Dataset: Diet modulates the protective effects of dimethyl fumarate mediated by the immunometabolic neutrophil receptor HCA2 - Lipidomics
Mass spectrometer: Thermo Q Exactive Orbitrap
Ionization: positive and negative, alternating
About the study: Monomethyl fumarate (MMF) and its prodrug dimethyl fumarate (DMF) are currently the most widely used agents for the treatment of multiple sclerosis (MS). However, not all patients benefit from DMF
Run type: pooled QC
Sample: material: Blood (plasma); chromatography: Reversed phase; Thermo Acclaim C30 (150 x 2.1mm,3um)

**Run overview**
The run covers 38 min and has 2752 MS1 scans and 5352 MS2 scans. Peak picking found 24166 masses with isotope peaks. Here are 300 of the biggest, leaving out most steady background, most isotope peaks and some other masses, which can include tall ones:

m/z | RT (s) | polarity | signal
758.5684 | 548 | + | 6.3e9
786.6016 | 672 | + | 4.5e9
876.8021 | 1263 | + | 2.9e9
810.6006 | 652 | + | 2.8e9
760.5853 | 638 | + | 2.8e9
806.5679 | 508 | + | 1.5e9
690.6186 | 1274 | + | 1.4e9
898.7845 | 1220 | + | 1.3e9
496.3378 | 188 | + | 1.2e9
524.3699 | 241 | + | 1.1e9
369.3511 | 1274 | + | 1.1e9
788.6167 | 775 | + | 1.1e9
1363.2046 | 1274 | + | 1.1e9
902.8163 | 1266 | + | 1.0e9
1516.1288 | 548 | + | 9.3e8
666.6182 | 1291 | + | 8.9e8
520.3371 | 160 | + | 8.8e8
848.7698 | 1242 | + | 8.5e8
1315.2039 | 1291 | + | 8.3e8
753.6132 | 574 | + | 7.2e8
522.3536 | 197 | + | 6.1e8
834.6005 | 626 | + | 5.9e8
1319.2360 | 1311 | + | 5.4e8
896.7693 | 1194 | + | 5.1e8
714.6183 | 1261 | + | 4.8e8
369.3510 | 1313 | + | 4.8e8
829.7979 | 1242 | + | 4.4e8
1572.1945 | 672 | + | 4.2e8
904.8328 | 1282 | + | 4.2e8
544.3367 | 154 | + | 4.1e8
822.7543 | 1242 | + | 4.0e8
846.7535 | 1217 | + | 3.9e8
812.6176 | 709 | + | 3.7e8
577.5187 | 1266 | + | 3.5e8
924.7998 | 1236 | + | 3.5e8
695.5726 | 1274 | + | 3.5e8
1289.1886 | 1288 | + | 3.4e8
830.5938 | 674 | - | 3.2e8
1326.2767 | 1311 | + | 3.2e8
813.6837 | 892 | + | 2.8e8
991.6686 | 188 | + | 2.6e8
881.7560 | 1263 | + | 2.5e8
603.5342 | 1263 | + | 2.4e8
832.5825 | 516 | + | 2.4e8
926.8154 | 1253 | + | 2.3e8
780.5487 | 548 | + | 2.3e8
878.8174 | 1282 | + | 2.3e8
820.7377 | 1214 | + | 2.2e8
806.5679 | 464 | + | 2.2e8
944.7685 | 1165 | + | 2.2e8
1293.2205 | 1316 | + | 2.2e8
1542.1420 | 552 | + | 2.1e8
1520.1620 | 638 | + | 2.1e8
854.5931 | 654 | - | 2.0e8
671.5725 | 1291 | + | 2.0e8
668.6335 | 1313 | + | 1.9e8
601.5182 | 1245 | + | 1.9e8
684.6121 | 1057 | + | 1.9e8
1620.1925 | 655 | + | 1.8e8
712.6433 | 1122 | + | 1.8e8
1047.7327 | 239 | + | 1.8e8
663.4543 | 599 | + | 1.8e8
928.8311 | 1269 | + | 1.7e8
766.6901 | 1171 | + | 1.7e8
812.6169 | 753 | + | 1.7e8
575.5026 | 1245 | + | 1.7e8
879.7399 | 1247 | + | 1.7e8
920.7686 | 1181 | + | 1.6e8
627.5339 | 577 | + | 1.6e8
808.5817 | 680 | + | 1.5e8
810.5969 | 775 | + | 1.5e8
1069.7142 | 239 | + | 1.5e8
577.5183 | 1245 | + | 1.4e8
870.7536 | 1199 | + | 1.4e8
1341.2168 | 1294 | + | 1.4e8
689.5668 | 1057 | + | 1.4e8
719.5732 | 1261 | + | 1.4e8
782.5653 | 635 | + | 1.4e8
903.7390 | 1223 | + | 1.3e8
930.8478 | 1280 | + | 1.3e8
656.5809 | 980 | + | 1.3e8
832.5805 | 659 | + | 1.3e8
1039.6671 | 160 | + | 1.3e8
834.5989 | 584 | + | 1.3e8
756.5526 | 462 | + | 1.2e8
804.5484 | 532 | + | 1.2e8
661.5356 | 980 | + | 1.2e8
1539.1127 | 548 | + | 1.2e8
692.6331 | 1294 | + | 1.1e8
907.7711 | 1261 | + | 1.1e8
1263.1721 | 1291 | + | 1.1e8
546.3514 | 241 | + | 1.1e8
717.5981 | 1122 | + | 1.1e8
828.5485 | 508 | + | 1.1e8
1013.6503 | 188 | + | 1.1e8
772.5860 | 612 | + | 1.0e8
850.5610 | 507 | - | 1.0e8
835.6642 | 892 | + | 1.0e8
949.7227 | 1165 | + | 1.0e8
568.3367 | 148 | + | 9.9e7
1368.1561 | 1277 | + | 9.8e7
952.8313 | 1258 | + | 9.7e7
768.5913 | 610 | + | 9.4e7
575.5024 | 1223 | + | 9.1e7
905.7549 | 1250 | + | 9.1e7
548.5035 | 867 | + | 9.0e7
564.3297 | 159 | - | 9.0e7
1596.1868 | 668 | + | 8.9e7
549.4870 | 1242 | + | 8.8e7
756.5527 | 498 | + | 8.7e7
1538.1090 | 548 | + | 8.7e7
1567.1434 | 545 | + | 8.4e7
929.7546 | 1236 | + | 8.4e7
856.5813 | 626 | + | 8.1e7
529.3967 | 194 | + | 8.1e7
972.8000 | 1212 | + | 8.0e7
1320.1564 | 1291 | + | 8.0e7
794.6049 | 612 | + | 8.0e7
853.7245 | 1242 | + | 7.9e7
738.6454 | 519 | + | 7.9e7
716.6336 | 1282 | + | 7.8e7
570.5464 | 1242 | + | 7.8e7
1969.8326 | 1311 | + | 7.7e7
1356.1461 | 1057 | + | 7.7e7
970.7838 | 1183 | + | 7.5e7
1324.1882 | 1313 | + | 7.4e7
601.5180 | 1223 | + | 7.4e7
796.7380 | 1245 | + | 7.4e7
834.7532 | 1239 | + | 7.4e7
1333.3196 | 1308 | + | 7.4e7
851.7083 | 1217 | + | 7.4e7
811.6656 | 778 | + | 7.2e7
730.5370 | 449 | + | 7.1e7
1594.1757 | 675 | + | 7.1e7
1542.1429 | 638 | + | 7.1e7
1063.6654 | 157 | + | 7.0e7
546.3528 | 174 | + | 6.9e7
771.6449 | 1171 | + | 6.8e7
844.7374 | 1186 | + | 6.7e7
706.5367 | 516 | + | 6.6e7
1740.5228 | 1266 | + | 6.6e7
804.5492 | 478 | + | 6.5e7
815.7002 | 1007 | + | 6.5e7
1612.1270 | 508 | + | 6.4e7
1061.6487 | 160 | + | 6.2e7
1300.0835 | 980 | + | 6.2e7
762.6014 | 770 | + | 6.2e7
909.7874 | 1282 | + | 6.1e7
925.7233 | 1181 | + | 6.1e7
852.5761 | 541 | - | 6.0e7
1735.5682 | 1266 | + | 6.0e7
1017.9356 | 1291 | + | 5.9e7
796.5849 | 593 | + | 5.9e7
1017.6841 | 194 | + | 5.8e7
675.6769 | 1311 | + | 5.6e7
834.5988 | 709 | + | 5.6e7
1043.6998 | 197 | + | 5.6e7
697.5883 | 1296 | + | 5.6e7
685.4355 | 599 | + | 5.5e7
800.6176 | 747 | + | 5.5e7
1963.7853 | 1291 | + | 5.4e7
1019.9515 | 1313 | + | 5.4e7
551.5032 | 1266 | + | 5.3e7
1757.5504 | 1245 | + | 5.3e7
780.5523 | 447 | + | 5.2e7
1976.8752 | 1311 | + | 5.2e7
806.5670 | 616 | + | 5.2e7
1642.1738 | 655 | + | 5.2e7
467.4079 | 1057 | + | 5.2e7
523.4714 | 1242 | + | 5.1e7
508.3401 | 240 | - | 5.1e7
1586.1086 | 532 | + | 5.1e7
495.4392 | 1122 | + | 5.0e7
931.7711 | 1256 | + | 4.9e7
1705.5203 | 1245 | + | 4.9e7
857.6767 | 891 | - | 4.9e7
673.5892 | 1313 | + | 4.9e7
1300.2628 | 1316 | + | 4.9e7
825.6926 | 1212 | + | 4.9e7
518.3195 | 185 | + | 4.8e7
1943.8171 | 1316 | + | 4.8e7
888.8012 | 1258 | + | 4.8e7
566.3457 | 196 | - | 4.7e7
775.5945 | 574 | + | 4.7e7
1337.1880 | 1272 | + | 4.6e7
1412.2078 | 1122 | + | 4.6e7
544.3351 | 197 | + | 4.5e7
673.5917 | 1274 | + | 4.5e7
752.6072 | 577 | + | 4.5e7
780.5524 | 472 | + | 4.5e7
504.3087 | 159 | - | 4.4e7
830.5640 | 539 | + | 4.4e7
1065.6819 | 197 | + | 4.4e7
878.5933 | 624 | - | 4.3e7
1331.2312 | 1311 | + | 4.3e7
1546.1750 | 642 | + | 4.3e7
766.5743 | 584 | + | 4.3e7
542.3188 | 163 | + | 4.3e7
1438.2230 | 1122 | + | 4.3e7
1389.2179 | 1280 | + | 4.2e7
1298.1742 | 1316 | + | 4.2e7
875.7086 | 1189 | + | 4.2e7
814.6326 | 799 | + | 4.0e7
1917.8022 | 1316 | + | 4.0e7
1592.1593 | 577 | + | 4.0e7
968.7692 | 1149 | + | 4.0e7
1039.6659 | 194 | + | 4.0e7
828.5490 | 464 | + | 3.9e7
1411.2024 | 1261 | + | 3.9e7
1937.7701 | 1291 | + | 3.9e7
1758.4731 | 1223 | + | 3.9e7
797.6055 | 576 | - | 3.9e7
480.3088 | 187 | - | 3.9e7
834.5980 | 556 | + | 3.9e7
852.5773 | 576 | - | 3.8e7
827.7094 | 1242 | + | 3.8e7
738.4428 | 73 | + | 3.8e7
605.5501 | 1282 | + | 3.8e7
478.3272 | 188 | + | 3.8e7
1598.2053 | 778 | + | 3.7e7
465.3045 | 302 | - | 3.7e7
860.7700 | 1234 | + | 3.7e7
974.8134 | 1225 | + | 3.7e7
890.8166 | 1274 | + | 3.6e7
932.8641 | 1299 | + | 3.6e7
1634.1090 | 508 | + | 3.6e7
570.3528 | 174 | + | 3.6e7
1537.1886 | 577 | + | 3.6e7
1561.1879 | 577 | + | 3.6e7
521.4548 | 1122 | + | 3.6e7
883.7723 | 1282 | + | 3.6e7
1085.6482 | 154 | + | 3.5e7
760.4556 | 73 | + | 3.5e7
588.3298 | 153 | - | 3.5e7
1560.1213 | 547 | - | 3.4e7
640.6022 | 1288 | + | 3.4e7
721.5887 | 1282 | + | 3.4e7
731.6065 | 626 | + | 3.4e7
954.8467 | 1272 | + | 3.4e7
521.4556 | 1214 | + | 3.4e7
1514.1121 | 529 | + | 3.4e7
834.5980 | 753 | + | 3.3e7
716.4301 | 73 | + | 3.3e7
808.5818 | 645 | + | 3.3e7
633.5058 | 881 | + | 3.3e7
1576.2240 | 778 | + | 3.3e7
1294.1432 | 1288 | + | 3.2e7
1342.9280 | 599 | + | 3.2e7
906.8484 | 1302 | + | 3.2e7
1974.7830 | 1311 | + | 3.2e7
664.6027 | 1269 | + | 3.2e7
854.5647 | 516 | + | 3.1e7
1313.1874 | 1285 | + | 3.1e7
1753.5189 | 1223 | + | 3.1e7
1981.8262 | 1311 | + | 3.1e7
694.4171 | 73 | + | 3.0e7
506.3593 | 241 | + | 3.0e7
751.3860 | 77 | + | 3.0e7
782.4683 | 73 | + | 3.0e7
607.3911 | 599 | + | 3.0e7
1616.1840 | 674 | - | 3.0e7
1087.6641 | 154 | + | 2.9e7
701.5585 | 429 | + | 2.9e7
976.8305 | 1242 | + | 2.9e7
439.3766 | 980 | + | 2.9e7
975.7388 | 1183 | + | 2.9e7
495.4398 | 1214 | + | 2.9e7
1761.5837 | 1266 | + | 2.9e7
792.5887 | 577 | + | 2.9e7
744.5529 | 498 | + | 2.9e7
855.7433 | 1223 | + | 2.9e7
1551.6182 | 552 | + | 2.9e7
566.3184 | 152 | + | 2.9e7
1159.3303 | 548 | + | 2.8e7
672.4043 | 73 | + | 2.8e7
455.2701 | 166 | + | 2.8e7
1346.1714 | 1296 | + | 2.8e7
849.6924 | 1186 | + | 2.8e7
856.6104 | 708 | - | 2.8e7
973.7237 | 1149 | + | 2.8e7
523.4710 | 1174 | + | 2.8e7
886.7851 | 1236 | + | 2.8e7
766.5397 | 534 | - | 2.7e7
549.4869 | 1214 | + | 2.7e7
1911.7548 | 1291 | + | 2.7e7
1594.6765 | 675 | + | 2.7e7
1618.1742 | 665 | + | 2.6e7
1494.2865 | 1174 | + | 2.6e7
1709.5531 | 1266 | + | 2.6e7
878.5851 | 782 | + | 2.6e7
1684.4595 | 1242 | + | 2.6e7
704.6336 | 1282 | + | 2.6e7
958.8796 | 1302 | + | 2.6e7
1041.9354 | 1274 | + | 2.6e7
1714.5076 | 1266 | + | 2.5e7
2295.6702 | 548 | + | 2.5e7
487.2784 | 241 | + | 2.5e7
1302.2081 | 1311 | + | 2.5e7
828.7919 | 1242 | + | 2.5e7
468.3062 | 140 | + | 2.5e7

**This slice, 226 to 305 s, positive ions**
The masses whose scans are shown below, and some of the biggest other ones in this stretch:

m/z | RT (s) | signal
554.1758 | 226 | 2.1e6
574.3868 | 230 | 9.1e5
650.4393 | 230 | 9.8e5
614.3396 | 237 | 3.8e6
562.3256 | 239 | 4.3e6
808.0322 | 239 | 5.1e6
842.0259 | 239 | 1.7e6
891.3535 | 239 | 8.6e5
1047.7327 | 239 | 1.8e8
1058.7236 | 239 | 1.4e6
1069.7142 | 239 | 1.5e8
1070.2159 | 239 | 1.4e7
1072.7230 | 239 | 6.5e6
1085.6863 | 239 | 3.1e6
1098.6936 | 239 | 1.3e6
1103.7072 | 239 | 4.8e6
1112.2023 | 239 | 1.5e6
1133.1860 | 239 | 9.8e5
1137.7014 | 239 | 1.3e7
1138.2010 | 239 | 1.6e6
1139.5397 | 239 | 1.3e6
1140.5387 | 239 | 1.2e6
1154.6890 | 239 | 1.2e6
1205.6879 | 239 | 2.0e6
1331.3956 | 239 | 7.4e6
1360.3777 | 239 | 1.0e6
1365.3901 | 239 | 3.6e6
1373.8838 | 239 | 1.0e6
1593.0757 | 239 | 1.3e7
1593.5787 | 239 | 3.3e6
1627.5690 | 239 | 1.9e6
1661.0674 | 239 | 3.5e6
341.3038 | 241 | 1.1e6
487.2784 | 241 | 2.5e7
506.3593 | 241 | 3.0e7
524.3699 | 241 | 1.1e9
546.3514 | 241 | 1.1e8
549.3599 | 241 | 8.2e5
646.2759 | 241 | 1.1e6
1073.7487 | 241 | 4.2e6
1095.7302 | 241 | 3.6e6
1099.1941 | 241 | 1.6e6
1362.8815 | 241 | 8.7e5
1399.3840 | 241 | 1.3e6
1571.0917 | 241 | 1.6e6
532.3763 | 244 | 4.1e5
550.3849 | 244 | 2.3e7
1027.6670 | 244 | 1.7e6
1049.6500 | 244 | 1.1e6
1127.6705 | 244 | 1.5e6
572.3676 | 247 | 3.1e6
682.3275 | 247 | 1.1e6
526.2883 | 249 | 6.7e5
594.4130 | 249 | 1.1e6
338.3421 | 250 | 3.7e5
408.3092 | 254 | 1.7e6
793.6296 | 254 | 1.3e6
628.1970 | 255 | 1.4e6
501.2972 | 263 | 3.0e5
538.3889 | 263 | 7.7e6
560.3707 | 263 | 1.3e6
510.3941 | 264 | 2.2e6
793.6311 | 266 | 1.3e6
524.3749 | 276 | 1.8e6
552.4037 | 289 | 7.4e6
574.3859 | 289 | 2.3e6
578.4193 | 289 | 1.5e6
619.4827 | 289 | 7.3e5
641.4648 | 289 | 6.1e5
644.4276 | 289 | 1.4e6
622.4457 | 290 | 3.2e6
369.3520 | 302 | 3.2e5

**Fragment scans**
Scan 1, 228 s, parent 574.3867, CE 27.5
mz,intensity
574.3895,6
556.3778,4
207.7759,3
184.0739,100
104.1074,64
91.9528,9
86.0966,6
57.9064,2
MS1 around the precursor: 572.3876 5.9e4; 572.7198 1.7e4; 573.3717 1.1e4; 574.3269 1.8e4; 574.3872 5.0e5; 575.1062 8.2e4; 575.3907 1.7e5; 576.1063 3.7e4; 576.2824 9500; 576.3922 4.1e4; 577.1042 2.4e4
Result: Lipid: LPC 22:3 (C30H56NO7P, [M+H]+). The chain is known only by its carbons and double bonds.
Fragment ions:
m/z 574.3895 C30H57NO7P+ precursor
m/z 556.3778 C30H55NO6P+ (H2O lost)
m/z 184.0739 C5H15NO4P+
m/z 104.1074 C5H14NO+
m/z 86.0966 C5H12N+

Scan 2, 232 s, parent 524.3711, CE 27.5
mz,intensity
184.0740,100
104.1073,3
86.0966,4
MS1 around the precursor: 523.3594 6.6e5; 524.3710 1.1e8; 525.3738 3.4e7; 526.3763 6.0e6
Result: Ion formula C26H55NO7P+; adduct and structure open. Class: Glycerophospholipids.
Fragment ions:
m/z 184.0740 C5H15NO4P+

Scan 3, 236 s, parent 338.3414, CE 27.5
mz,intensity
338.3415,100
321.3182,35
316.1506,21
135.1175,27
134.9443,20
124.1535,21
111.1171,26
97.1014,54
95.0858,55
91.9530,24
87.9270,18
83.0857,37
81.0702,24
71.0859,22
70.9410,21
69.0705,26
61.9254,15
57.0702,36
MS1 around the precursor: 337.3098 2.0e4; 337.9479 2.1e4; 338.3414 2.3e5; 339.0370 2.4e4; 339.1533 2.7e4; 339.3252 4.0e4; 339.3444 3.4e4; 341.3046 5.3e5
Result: Ion formula C22H44NO+; adduct and structure open.
Fragment ions:
m/z 338.3415 C22H44NO+ precursor
m/z 321.3182 C22H41O+ (NH3 lost)
m/z 135.1175 C10H15+
m/z 111.1171 C8H15+
m/z 97.1014 C7H13+
m/z 95.0858 C7H11+
m/z 83.0857 C6H11+
m/z 81.0702 C6H9+
m/z 71.0859 C5H11+
m/z 69.0705 C5H9+
m/z 57.0702 C4H9+

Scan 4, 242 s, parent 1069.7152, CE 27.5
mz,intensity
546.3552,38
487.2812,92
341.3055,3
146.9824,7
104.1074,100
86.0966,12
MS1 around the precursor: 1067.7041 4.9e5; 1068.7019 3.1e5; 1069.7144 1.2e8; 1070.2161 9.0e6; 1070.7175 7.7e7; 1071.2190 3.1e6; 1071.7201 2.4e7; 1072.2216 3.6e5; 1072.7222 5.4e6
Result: Comes out with scan 2, and together they fit one molecule, C26H54NO7P, as [M+H]+ there and [2M+Na]+ here. That would make the ion C52H108N2NaO14P2+.
Fragment ions:
m/z 146.9824 C2H5NaO4P+
m/z 104.1074 C5H14NO+
m/z 86.0966 C5H12N+

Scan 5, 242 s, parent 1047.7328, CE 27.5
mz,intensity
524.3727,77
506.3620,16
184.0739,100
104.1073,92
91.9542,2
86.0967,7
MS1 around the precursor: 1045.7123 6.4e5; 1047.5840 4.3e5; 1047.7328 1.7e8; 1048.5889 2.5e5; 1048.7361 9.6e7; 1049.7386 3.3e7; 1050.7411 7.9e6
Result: Comes out with scan 2, and the two masses fit one molecule, C26H54NO7P, as [M+H]+ there and [2M+H]+ here. That would make the ion C52H109N2O14P2+.
Fragment ions:
m/z 184.0739 C5H15NO4P+
m/z 104.1073 C5H14NO+
m/z 86.0967 C5H12N+

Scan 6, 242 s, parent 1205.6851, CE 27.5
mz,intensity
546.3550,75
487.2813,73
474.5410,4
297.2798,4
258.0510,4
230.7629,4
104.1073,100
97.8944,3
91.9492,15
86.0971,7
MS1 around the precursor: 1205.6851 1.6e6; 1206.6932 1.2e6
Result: Low-mass fragments fit 104.1073 C5H14NO+, 86.0971 C5H12N+. Possible markers: 104.1073 (choline).

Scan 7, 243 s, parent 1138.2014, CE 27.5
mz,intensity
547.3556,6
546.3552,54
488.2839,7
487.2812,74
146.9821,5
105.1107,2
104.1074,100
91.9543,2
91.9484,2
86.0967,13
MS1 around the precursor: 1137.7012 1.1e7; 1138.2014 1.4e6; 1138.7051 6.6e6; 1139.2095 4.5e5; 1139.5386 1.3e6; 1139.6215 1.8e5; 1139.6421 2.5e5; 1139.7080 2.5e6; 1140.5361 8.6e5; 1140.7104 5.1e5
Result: Low-mass fragments fit 104.1074 C5H14NO+, 86.0967 C5H12N+. Possible markers: 104.1074 (choline).

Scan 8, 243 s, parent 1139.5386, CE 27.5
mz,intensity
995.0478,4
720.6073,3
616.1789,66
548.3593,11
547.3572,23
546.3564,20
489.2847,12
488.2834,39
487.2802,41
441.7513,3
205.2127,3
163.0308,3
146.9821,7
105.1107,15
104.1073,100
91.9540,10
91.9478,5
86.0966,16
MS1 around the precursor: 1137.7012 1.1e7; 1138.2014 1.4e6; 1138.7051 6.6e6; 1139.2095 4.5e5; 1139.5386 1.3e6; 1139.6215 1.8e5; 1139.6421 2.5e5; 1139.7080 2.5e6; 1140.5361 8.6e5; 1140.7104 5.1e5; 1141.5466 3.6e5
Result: Low-mass fragments fit 104.1073 C5H14NO+, 86.0966 C5H12N+. Possible markers: 104.1073 (choline), 86.0966 (leucine or isoleucine immonium). The spectrum may be mixed.

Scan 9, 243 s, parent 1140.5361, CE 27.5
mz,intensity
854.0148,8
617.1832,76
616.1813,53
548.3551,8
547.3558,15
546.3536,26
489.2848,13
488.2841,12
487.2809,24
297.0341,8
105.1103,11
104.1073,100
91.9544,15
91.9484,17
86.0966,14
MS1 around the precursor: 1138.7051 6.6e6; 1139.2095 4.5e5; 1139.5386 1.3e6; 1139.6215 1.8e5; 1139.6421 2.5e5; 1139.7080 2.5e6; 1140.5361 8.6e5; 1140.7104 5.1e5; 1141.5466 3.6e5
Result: Low-mass fragments fit 104.1073 C5H14NO+, 86.0966 C5H12N+. Possible markers: 104.1073 (choline).

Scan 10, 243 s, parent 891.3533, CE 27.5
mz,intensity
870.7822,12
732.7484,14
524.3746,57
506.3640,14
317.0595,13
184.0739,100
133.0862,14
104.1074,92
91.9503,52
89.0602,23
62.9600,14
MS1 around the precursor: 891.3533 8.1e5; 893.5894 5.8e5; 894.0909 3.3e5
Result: Low-mass fragments fit 104.1074 C5H14NO+, 89.0602 C4H9O2+. Possible markers: 104.1074 (choline), 89.0602 (polyethylene glycol unit).

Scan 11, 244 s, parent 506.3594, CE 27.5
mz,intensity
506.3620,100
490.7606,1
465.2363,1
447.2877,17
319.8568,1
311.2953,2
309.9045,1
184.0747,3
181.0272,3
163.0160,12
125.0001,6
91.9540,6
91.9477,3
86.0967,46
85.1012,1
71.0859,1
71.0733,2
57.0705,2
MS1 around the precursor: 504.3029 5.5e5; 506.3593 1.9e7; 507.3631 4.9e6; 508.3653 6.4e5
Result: Ion formula C26H53NO6P+; adduct and structure open. Class: Glycerophospholipids.
Fragment ions:
m/z 506.3620 C26H53NO6P+ precursor
m/z 447.2877 C23H44O6P+ (C3H9N lost)
m/z 311.2953 C20H39O2+ (C6H14NO4P lost)
m/z 184.0747 C5H15NO4P+
m/z 181.0272 C5H10O5P+
m/z 163.0160 C5H8O4P+
m/z 125.0001 C2H6O4P+
m/z 86.0967 C5H12N+

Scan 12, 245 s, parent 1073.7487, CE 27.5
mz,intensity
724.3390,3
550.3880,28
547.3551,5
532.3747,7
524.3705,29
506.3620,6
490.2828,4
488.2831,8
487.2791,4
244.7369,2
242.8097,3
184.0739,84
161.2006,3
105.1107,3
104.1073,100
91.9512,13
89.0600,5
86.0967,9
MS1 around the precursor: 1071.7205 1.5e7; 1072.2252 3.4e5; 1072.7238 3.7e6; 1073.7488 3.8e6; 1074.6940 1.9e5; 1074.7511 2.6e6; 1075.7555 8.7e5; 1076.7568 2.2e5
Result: Low-mass fragments fit 104.1073 C5H14NO+, 86.0967 C5H12N+. Possible markers: 104.1073 (choline).

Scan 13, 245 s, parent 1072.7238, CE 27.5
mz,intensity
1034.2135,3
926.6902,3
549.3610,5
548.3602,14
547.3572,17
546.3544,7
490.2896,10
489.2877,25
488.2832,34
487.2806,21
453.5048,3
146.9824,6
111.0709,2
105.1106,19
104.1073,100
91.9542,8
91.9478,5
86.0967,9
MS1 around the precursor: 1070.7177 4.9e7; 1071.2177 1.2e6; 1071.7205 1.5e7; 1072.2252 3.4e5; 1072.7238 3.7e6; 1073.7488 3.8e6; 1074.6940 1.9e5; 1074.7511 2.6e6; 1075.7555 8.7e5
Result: Low-mass fragments fit 104.1073 C5H14NO+, 86.0967 C5H12N+. Possible markers: 104.1073 (choline).

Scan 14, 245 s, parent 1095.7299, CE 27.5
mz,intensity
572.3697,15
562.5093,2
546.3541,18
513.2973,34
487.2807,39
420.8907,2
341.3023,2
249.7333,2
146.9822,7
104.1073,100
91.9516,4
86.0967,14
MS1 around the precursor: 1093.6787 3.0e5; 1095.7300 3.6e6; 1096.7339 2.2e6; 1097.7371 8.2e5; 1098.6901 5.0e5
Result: Low-mass fragments fit 104.1073 C5H14NO+, 86.0967 C5H12N+. Possible markers: 104.1073 (choline).

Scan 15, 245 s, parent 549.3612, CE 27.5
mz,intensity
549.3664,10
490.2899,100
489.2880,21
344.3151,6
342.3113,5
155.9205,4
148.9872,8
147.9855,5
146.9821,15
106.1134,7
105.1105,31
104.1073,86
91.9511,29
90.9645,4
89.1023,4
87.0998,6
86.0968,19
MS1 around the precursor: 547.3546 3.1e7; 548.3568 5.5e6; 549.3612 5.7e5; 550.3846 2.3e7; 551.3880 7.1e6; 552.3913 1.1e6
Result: Losses from the precursor: C3H9N to 490.2899. Low-mass fragments fit 104.1073 C5H14NO+, 86.0968 C5H12N+. Possible markers: 104.1073 (choline), 86.0968 (leucine or isoleucine immonium).

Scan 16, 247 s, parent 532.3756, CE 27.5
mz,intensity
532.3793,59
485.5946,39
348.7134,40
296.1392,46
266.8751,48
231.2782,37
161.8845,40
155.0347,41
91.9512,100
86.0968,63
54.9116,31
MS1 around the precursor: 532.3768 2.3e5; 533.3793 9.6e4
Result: Tentative composition C26H56NNaO6P+. This scan alone may not settle the call. Much of the strong signal is not assigned to this ion.

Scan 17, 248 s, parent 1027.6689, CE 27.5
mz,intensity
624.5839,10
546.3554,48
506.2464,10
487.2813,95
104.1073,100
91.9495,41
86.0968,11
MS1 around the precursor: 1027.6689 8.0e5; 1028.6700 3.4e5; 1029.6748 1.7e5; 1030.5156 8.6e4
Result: Low-mass fragments fit 104.1073 C5H14NO+, 86.0968 C5H12N+. Possible markers: 104.1073 (choline).

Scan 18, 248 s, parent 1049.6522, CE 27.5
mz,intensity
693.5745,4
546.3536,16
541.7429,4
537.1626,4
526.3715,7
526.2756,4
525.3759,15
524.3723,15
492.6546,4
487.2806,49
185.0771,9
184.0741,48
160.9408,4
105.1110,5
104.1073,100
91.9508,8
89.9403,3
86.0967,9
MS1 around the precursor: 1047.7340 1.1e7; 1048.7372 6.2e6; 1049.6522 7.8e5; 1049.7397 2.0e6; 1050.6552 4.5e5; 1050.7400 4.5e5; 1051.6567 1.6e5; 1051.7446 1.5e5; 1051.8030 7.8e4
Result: Low-mass fragments fit 104.1073 C5H14NO+, 86.0967 C5H12N+. Possible markers: 104.1073 (choline). The spectrum may be mixed.

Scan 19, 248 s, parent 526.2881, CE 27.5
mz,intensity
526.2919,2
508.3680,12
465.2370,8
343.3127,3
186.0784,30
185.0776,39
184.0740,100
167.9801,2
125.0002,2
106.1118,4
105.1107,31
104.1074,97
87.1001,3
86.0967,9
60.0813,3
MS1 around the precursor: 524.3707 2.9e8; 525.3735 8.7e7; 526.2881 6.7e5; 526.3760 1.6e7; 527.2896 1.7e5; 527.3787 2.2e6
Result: Ranked ion formulas (unconfirmed): C27H41N3NaO6+ 0.10. Low-mass fragments fit 104.1074 C5H14NO+, 86.0967 C5H12N+. Possible markers: 104.1074 (choline). The spectrum may be mixed.

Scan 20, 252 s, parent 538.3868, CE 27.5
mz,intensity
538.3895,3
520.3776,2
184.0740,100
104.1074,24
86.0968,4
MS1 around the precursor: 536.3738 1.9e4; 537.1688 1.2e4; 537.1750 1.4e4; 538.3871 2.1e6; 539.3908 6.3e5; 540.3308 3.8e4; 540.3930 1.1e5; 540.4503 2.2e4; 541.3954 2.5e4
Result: LPC 19:0, C27H56NO7P, [M+H]+; lysophosphatidylcholine by its class-specific fragments.
Fragment ions:
m/z 538.3895 C27H57NO7P+ precursor
m/z 184.0740 C5H15NO4P+
m/z 104.1074 C5H14NO+
m/z 86.0968 C5H12N+

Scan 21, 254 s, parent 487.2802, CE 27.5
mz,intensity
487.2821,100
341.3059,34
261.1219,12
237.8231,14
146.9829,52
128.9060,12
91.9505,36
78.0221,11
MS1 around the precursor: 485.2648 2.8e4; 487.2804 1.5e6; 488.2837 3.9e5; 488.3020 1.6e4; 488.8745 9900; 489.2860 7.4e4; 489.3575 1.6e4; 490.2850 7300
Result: C23H45NaO7P+; most likely C23H45O7P as [M+Na]+. No structure assigned. This scan alone may not settle the call.
Fragment ions:
m/z 487.2821 C23H45NaO7P+ precursor
m/z 341.3059 C21H41O3+ (C2H4NaO4P lost)
m/z 261.1219 C10H23NaO4P+
m/z 146.9829 C2H5NaO4P+
Ranked candidates for C23H45O7P [M+Na]+:
CCCCCCCCCCCCCCCCCC(=O)OCC(O)COP1(=O)OCCO1 (in silico) 0.15
something else 0.85

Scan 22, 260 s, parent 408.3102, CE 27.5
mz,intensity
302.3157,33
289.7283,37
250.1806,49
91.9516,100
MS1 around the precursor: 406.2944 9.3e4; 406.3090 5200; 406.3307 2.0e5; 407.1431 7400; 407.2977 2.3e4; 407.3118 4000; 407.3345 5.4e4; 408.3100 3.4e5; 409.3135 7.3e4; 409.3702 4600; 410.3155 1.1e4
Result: Tentative composition C24H42NO4+. Much of the strong signal is not assigned to this ion.

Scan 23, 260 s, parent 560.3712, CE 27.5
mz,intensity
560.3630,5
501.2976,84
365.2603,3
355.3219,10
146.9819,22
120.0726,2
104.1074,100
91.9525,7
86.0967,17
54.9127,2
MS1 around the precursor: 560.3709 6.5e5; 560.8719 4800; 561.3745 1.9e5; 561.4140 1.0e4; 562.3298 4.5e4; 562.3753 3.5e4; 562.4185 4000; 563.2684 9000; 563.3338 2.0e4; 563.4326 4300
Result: Comes out with scan 20, and the two masses fit one molecule, C27H56NO7P, as [M+H]+ there and [M+Na]+ here. Likely the lipid LPC 19:0 (C27H56NO7P, [M+Na]+).
Fragment ions:
m/z 501.2976 C24H47NaO7P+ (C3H9N lost)
m/z 355.3219 C22H43O3+
m/z 146.9819 C2H5NaO4P+
m/z 104.1074 C5H14NO+
m/z 86.0967 C5H12N+

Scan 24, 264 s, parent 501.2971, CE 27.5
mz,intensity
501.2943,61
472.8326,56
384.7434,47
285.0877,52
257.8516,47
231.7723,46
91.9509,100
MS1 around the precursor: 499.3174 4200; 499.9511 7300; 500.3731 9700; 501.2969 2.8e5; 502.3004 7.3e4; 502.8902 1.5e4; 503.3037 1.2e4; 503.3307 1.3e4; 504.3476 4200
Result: Ion formula C24H47NaO7P+; adduct and structure open. Another ion of the same compound would help confirm this. Much of the strong signal is not assigned to this ion.

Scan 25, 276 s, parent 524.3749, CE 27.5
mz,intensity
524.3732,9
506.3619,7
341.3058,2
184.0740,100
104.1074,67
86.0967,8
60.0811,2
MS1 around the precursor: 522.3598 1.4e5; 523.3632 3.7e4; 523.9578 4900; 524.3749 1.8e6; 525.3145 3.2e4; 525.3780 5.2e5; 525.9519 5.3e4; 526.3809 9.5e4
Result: C26H54NO7P, seen as [M+H]+: LPC 18:0.
Fragment ions:
m/z 524.3732 C26H55NO7P+ precursor
m/z 506.3619 C26H53NO6P+ (H2O lost)
m/z 341.3058 C21H41O3+ (C5H14NO4P lost)
m/z 184.0740 C5H15NO4P+
m/z 104.1074 C5H14NO+
m/z 86.0967 C5H12N+

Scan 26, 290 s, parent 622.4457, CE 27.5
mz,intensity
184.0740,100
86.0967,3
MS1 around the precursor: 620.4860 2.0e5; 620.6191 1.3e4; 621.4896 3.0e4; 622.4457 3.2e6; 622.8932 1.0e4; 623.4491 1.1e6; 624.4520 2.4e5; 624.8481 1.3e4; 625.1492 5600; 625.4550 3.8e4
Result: Ion formula C32H65NO8P+; adduct and structure open. Class: Glycerophospholipids.
Fragment ions:
m/z 184.0740 C5H15NO4P+

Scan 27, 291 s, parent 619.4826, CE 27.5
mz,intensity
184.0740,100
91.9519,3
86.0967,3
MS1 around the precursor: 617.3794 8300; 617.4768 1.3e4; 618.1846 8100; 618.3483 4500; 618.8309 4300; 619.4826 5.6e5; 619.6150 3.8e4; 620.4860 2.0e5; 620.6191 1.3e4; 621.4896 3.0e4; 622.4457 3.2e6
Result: sphingomyelin; SM 28:1;O2; C33H67N2O6P; [M+H]+. Only the total of carbons and double bonds is known.
Fragment ions:
m/z 184.0740 C5H15NO4P+

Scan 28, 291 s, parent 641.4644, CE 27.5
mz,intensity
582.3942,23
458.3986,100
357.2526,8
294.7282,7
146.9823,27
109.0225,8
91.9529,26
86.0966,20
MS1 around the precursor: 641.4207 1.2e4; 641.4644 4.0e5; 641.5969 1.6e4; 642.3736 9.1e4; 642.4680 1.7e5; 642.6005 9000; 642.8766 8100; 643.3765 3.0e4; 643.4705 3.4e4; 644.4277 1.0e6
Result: Appears at about the same time as scan 27, and the two masses fit one molecule, C33H67N2O6P, as [M+H]+ there and [M+Na]+ here. That would make the ion C33H67N2NaO6P+.
Fragment ions:
m/z 582.3942 C30H58NNaO6P+ (C3H9N lost)
m/z 146.9823 C2H5NaO4P+
m/z 86.0966 C5H12N+

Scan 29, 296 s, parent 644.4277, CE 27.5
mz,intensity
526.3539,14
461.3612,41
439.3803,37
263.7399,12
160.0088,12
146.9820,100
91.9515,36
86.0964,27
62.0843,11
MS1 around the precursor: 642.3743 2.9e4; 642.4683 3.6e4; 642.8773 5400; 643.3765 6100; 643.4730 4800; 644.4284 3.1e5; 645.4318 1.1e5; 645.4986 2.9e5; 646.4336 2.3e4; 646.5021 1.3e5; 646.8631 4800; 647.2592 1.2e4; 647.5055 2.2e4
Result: A weak lead: PC 24:0, C32H64NO8P, [M+Na]+.
Fragment ions:
m/z 146.9820 C2H5NaO4P+
m/z 86.0964 C5H12N+

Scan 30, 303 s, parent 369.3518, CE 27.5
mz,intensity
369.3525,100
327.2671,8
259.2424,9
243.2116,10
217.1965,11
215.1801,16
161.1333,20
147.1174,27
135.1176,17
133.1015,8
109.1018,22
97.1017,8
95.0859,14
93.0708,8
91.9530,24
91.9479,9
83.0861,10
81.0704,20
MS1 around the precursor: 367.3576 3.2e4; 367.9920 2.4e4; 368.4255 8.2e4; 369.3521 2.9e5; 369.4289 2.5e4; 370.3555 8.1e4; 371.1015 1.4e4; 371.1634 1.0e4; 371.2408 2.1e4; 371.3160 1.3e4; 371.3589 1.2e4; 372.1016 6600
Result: Likely Cholesterol, CC(C)CCCC(C)C1CCC2C3CC=C4CC(O)CCC4(C)C3CCC12C or a close isomer (C27H46O, [M+H-H2O]+). Class: Steroids and steroid derivatives.
Fragment ions:
m/z 369.3525 C27H45+ precursor
m/z 259.2424 C19H31+ (C8H14 lost)
m/z 243.2116 C18H27+ (C9H18 lost)
m/z 217.1965 C16H25+ (C11H20 lost)
m/z 215.1801 C16H23+ (C11H22 lost)
m/z 161.1333 C12H17+
m/z 147.1174 C11H15+
m/z 135.1176 C10H15+
m/z 133.1015 C10H13+
m/z 109.1018 C8H13+
m/z 97.1017 C7H13+
m/z 95.0859 C7H11+
m/z 93.0708 C7H9+
m/z 83.0861 C6H11+
m/z 81.0704 C6H9+
Ranked candidates:
Cholesterol, CC(C)CCCC(C)C1CCC2C3CC=C4CC(O)CCC4(C)C3CCC12C as [M+H-H2O]+ 0.24
CC(C)CCCC(C)C1CC2C3CC=C4CC(O)CCC4(C)C3CCC2(C)C1 as [M+H-H2O]+ 0.09
CCCCCCC(C)C1CCC2C3CC=C4CC(O)CCC4(C)C3CCC12C as [M+H-H2O]+ 0.07
5beta-Cholestane-3alpha,12alpha-diol, CC(C)CCCC(C)C1CCC2C3CCC4CC(O)CCC4(C)C3CC(O)C12C as [M+H-2H2O]+ 0.06
CC(CCC(C)(C)C)C1CCC2C3CC=C4CC(O)CCC4(C)C3CCC12C as [M+H-H2O]+ 0.05
something else 0.49

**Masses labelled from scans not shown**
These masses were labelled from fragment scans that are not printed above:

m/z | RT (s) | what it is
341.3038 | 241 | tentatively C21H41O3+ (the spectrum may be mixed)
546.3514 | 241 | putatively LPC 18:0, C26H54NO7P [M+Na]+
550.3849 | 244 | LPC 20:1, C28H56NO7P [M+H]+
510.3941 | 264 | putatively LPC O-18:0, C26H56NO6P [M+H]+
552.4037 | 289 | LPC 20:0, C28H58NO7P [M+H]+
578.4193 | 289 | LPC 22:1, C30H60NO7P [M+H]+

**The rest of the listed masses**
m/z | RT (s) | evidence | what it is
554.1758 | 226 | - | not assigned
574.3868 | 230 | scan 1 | LPC 22:3, C30H56NO7P [M+H]+
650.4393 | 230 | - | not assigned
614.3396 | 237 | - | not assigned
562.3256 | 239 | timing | probably [M+K]+ of the molecule that gives 546.3514 (putatively LPC 18:0)
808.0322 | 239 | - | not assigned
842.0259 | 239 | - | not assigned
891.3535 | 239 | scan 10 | not assigned
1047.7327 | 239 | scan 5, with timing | probably [2M+H]+ of the molecule that gives 546.3514 (putatively LPC 18:0)
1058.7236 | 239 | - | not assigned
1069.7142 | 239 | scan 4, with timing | probably [2M+Na]+ of the molecule that gives 546.3514 (putatively LPC 18:0)
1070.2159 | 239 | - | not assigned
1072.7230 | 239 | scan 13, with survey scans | probably an isotope peak of 1069.7142
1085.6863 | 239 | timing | probably [2M+K]+ of the molecule that gives 546.3514 (putatively LPC 18:0)
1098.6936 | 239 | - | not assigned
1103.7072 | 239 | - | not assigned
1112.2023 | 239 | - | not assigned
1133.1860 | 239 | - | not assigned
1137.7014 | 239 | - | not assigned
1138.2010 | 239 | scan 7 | not assigned
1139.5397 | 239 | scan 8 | not assigned
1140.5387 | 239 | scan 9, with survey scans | probably an isotope peak of 1139.5397
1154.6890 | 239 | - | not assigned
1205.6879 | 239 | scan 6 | not assigned
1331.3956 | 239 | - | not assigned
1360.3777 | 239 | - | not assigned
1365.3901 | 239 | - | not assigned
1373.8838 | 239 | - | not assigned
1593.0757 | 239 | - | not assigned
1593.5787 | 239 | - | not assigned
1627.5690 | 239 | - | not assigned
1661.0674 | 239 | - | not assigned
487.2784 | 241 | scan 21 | probably C23H45O7P [M+Na]+
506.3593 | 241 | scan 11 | C26H53NO6P+
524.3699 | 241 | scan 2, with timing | probably [M+H]+ of the molecule that gives 546.3514 (putatively LPC 18:0)
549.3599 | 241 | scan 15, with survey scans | probably an isotope peak of 546.3514
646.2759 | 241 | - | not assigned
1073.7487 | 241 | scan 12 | not assigned
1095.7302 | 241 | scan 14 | not assigned
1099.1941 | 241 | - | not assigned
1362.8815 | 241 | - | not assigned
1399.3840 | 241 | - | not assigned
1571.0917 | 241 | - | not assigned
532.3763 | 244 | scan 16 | tentatively C26H56NNaO6P+ (the spectrum may be mixed)
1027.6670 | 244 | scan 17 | not assigned
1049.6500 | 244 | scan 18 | not assigned
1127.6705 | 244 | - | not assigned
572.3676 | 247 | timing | probably [M+Na]+ of the molecule that gives 550.3849 (LPC 20:1)
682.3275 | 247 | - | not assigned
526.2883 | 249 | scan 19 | not assigned
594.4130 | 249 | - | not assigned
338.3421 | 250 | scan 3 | C22H44NO+
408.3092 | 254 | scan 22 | tentatively C24H42NO4+ (the spectrum may be mixed)
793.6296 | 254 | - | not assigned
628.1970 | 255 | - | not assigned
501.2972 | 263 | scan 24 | probably C24H47NaO7P+ (the spectrum may be mixed)
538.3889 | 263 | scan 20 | LPC 19:0, C27H56NO7P [M+H]+
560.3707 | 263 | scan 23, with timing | probably [M+Na]+ of the molecule that gives 538.3889 (LPC 19:0)
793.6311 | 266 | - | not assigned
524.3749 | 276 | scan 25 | putatively LPC 18:0, C26H54NO7P [M+H]+
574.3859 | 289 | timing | probably [M+Na]+ of the molecule that gives 552.4037 (LPC 20:0)
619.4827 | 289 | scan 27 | SM 28:1;O2, C33H67N2O6P [M+H]+
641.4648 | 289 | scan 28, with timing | probably [M+Na]+ of the molecule that gives 619.4827 (SM 28:1;O2)
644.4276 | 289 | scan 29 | tentatively PC 24:0, C32H64NO8P [M+Na]+
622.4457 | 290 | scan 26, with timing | probably [M+H]+ of the molecule that gives 644.4276 (tentatively PC 24:0)
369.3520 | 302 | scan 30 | likely Cholesterol or an isomer, C27H46O [M+H-H2O]+

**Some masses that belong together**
- At 241 s, 6 masses probably come from one molecule, putatively LPC 18:0 (C26H54NO7P): 546.3514 [M+Na]+, 524.3699 [M+H]+, 562.3256 [M+K]+, 1047.7327 [2M+H]+, 1069.7142 [2M+Na]+ and 1085.6863 [2M+K]+.
- At 244 s, 2 masses probably come from one molecule, LPC 20:1 (C28H56NO7P): 550.3849 [M+H]+ and 572.3676 [M+Na]+.
- At 263 s, 2 masses probably come from one molecule, LPC 19:0 (C27H56NO7P): 538.3889 [M+H]+ and 560.3707 [M+Na]+.
- At 289 s, 2 masses probably come from one molecule, SM 28:1;O2 (C33H67N2O6P): 619.4827 [M+H]+ and 641.4648 [M+Na]+.
- At 289 s, 2 masses probably come from one molecule, LPC 20:0 (C28H58NO7P): 552.4037 [M+H]+ and 574.3859 [M+Na]+.
- At 289 s, 2 masses probably come from one molecule, tentatively PC 24:0 (C32H64NO8P): 644.4276 [M+Na]+ and 622.4457 [M+H]+.